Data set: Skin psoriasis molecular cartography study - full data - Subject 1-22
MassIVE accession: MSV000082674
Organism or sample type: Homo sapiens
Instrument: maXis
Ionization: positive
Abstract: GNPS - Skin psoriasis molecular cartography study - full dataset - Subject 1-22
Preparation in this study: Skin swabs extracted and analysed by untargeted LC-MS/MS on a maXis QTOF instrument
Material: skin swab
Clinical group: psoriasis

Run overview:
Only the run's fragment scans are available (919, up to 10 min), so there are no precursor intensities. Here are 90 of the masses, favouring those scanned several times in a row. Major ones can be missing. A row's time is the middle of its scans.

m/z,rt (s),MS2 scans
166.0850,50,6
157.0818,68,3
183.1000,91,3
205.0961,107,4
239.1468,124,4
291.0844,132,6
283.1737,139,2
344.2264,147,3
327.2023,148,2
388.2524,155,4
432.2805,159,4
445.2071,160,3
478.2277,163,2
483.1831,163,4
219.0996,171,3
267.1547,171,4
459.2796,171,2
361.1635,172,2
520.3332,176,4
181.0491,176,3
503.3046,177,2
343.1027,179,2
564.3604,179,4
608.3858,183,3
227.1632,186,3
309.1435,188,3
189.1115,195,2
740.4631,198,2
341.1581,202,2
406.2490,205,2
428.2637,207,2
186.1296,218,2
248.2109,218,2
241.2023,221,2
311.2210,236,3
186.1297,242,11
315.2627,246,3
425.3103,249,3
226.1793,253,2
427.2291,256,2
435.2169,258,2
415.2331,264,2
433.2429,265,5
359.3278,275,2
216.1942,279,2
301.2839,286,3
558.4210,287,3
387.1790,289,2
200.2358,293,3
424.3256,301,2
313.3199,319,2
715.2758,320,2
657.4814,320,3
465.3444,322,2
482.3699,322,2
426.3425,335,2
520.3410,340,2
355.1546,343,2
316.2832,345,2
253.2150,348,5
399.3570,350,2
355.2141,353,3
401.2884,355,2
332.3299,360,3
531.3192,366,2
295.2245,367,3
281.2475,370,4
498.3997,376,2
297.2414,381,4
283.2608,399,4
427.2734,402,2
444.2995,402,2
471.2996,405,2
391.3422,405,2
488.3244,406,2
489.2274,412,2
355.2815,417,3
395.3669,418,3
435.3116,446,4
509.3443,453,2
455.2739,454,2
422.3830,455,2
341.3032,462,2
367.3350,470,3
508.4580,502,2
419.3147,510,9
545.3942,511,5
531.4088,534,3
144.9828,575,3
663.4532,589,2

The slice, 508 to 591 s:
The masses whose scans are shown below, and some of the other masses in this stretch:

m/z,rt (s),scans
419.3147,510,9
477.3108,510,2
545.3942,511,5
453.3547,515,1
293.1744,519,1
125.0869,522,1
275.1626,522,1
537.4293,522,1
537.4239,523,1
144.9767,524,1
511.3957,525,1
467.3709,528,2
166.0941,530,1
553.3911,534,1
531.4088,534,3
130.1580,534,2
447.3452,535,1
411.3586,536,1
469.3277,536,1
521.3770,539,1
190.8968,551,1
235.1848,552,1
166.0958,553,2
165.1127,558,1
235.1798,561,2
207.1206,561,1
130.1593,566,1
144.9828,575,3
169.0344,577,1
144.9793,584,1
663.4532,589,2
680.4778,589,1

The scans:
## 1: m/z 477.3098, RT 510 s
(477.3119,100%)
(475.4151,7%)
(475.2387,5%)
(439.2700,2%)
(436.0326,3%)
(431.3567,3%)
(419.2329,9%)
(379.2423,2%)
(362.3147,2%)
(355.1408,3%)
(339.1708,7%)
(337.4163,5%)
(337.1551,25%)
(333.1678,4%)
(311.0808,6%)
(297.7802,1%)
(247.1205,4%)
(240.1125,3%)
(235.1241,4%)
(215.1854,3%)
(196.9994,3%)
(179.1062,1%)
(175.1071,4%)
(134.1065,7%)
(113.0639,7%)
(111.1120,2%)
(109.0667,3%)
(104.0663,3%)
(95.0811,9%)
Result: Tentative composition C26H47NaO4P+. A better scan would help confirm this.

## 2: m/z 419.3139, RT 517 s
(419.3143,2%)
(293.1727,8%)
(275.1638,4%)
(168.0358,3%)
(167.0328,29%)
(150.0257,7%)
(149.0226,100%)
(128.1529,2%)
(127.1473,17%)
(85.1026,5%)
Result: Likely Diisononyl phthalate, CC(C)CCCCCCOC(=O)c1ccccc1C(=O)OCCCCCCC(C)C or a close isomer (C26H42O4, [M+H]+).
Assigned peaks:
127.1473 C9H19+
149.0226 C8H5O3+
167.0328 C8H7O4+
275.1638 C17H23O3+
293.1727 C17H25O4+
419.3143 C26H43O4+ precursor

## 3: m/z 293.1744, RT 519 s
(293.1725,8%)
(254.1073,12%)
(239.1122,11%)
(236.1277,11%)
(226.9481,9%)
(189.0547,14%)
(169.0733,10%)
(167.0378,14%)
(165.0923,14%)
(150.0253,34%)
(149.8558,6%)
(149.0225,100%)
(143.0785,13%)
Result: Tentative composition C17H25O4+.

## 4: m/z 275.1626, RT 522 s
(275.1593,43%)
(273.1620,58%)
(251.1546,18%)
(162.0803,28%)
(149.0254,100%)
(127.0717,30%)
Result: Tentative composition C17H23O3+. This ion alone may not settle the call.

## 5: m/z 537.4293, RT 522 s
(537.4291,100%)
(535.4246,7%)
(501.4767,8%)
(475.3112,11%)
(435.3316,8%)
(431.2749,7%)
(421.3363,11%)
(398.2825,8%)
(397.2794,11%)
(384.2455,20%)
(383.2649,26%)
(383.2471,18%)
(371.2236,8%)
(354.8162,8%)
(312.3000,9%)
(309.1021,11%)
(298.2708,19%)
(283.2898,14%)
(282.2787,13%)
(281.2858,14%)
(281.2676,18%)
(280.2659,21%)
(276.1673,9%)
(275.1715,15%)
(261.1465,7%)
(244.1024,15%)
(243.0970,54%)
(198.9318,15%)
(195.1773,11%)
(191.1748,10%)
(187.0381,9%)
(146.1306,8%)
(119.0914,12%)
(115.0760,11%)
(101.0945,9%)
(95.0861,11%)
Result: Small ions: 115.0760 C6H11O2+, 95.0861 C7H11+. Formula: undetermined. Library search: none.

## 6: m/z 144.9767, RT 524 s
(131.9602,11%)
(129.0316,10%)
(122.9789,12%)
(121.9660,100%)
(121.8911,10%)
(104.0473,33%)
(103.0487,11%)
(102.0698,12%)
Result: Likely inorganic or metal-containing ion.

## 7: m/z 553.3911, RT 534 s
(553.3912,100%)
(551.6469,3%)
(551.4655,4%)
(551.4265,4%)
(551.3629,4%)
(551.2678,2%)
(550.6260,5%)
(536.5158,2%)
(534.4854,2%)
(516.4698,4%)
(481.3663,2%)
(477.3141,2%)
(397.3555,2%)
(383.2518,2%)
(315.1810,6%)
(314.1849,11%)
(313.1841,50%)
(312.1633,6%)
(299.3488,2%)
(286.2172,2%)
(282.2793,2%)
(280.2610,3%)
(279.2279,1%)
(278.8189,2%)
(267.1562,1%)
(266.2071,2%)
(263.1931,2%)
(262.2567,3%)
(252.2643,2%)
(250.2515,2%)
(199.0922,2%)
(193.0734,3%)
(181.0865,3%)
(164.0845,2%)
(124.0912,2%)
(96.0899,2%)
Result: [M+Na]+ of C30H58O5S; a weak lead is CCCCCCCCCCCCOC(=O)CCSCCC(=O)OCCCCCCC(O)CCCCC or something close to it. This ion alone may not settle the call.
Assigned peaks:
181.0865 C10H13O3+
199.0922 C8H16NaO4+
313.1841 C17H29O3S+
553.3912 C30H58NaO5S+ precursor

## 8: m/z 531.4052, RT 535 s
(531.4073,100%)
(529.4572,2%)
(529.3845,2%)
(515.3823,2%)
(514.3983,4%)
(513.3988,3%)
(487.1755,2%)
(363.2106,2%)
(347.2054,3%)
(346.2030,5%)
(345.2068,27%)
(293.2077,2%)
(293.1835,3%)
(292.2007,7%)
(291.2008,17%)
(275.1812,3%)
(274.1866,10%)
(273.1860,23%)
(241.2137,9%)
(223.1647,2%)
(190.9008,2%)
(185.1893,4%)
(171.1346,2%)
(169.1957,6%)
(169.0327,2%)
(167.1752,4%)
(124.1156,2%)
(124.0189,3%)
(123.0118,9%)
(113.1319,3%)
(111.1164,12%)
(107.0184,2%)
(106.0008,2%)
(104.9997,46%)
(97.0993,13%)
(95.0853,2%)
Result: Appears at about the same time as scan 7, and together they fit one molecule, C30H58O5S, as [M+Na]+ there and [M+H]+ here. C30H58O5S, [M+H]+: C(CCCC)C(O)CCCCCCOC(=O)CCSCCC(=O)OCCCCCCCCCCCC or an isomer (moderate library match). Branching and double-bond position are not determined by this spectrum.
Assigned peaks:
104.9997 C3H5O2S+
111.1164 C8H15+
113.1319 C8H17+
123.0118 C3H7O3S+
169.1957 C12H25+
185.1893 C12H25O+
241.2137 C15H29O2+
273.1860 C15H29O2S+
292.2007 C18H28O3+•
345.2068 C18H33O4S+
513.3988 C30H57O4S+ (loss of H2O)
531.4073 C30H59O5S+ precursor

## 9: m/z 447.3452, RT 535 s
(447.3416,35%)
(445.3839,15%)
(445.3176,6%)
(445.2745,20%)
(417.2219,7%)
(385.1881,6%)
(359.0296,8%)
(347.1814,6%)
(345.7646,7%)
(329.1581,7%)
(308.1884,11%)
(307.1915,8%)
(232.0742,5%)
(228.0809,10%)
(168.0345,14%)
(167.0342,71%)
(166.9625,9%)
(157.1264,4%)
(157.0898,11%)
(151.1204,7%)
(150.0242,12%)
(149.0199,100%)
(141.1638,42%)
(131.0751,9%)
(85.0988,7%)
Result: Tentative composition C28H47O4+. A better scan would help confirm this. Some main peaks are unassigned, so the spectrum may be mixed.

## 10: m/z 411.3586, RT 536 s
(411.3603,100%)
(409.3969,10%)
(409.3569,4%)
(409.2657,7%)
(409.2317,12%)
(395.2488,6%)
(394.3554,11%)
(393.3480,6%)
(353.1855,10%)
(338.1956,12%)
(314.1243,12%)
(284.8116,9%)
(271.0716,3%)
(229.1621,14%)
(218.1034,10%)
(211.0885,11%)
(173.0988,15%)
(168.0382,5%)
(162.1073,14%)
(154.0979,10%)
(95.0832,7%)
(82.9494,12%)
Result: Tentative composition C29H47O+. A better scan would help confirm this.

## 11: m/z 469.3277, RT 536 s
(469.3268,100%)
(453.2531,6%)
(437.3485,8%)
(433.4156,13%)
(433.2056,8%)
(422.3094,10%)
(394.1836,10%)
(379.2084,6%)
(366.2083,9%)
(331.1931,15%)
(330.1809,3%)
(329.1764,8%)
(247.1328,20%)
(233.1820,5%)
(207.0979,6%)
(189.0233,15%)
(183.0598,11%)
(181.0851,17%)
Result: Tentative composition C30H45O4+. A better scan would help confirm this.

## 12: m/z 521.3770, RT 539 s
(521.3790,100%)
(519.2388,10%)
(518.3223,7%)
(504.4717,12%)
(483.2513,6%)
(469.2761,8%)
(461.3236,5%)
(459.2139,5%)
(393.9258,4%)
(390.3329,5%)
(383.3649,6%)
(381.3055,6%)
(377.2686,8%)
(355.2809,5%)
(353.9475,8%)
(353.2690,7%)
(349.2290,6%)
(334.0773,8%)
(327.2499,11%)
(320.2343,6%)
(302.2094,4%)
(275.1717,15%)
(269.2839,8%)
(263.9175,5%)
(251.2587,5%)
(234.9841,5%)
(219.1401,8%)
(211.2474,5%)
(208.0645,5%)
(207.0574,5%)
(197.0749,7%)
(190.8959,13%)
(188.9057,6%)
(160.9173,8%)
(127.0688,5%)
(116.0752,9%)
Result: Tentative composition C29H54NaO6+. A better scan would help confirm this.

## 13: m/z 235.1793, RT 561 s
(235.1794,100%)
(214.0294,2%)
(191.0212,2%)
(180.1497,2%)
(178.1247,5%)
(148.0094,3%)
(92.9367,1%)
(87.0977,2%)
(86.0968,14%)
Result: Ion C14H23N2O+, likely [M+H]+ of C14H22N2O; structure open. A better scan would help confirm this.
Assigned peaks:
86.0968 C5H12N+
235.1794 C14H23N2O+ precursor

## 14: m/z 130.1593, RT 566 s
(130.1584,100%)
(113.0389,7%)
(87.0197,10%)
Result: Tentative composition C8H20N+. A better scan would help confirm this.

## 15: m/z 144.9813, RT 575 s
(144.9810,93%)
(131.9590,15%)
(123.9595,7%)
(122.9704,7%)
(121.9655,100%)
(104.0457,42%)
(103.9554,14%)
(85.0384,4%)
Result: Tentative composition C2H7ClO3P+. A better scan would help confirm this. Some main peaks are unassigned, so the spectrum may be mixed.

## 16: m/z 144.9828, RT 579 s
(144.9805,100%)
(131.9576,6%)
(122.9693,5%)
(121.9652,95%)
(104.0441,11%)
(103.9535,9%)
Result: Likely inorganic or metal-containing ion.

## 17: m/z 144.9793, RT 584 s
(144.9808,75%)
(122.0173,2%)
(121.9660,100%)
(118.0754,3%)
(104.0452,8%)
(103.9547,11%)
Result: Likely inorganic or metal-containing ion.

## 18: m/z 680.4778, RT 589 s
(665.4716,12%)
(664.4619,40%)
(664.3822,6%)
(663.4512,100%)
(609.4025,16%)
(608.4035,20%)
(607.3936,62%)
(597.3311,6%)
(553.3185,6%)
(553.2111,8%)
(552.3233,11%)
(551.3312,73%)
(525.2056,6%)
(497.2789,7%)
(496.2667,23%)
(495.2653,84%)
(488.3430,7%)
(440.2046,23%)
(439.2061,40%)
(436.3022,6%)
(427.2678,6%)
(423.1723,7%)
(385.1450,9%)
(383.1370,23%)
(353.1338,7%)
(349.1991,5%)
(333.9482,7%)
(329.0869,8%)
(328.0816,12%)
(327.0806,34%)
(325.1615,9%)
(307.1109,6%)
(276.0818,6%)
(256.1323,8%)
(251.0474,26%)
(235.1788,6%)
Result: Likely Tris(2,4-di-tert-butylphenyl)phosphate, CC(C)(C)c1ccc(OP(=O)(Oc2ccc(C(C)(C)C)cc2C(C)(C)C)Oc2ccc(C(C)(C)C)cc2C(C)(C)C)c(C(C)(C)C)c1 (C42H63O4P, [M+NH4]+). Likely class: Organic phosphoric acids and derivatives.
Assigned peaks:
307.1109 C23H15O+
383.1370 C22H24O4P+
495.2653 C30H40O4P+
497.2789 C30H42O4P+
552.3233 C33H47NO4P+
609.4025 C38H58O4P+ (loss of C4H9N)
663.4512 C42H64O4P+ (loss of NH3)
664.4619 C42H65O4P+•
Structure candidates for C42H63O4P [M+NH4]+, most likely first:
Tris(2,4-di-tert-butylphenyl)phosphate, CC(C)(C)c1ccc(OP(=O)(Oc2ccc(C(C)(C)C)cc2C(C)(C)C)Oc2ccc(C(C)(C)C)cc2C(C)(C)C)c(C(C)(C)C)c1: 0.82
something else: 0.18

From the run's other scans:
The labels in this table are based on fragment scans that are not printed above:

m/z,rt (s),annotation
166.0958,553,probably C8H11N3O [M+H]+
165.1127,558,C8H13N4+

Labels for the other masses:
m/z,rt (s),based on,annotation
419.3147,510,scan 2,"likely Diisononyl phthalate or an isomer, C26H42O4 [M+H]+, usually a lab contaminant"
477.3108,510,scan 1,tentatively C26H47NaO4P+
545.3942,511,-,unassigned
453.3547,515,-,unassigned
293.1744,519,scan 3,tentatively C17H25O4+
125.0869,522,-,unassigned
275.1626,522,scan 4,tentatively C17H23O3+
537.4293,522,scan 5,unassigned
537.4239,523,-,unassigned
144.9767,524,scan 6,probably an inorganic or metal-containing ion
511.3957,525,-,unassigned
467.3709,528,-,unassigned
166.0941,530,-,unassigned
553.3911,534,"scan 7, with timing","probably [M+Na]+ of the molecule that gives 531.4088 (tentatively CCCCCCCCCCCCOC(=O)CCSCCC(=O)OCCCCCCC(O)CCCCC or an isomer), usually a lab contaminant"
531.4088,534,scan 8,"tentatively CCCCCCCCCCCCOC(=O)CCSCCC(=O)OCCCCCCC(O)CCCCC or an isomer, C30H58O5S [M+H]+, usually a lab contaminant"
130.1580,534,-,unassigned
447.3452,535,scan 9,tentatively C28H47O4+ (the spectrum may be mixed)
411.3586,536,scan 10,tentatively C29H47O+
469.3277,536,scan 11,tentatively C30H45O4+
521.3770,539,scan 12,tentatively C29H54NaO6+
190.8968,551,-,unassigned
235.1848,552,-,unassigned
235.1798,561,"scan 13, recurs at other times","probably C14H22N2O [M+H]+ (perhaps background, or a peak's tail)"
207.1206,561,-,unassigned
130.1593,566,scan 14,tentatively C8H20N+
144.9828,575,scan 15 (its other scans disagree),tentatively C2H7ClO3P+ (the spectrum may be mixed)
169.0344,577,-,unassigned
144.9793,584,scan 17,probably an inorganic or metal-containing ion
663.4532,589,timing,"probably [M+H]+ of the molecule that gives 680.4778 (likely Tris(2,4-di-tert-butylphenyl)phosphate), usually a lab contaminant"
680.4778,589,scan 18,"likely Tris(2,4-di-tert-butylphenyl)phosphate, C42H63O4P [M+NH4]+, usually a lab contaminant"

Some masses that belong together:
- At 534 s, 2 masses probably come from one molecule, tentatively CCCCCCCCCCCCOC(=O)CCSCCC(=O)OCCCCCCC(O)CCCCC or an isomer (C30H58O5S), usually a lab contaminant: 531.4088 [M+H]+ and 553.3911 [M+Na]+.
- At 589 s, 2 masses probably come from one molecule, likely Tris(2,4-di-tert-butylphenyl)phosphate (C42H63O4P), usually a lab contaminant: 680.4778 [M+NH4]+ and 663.4532 [M+H]+.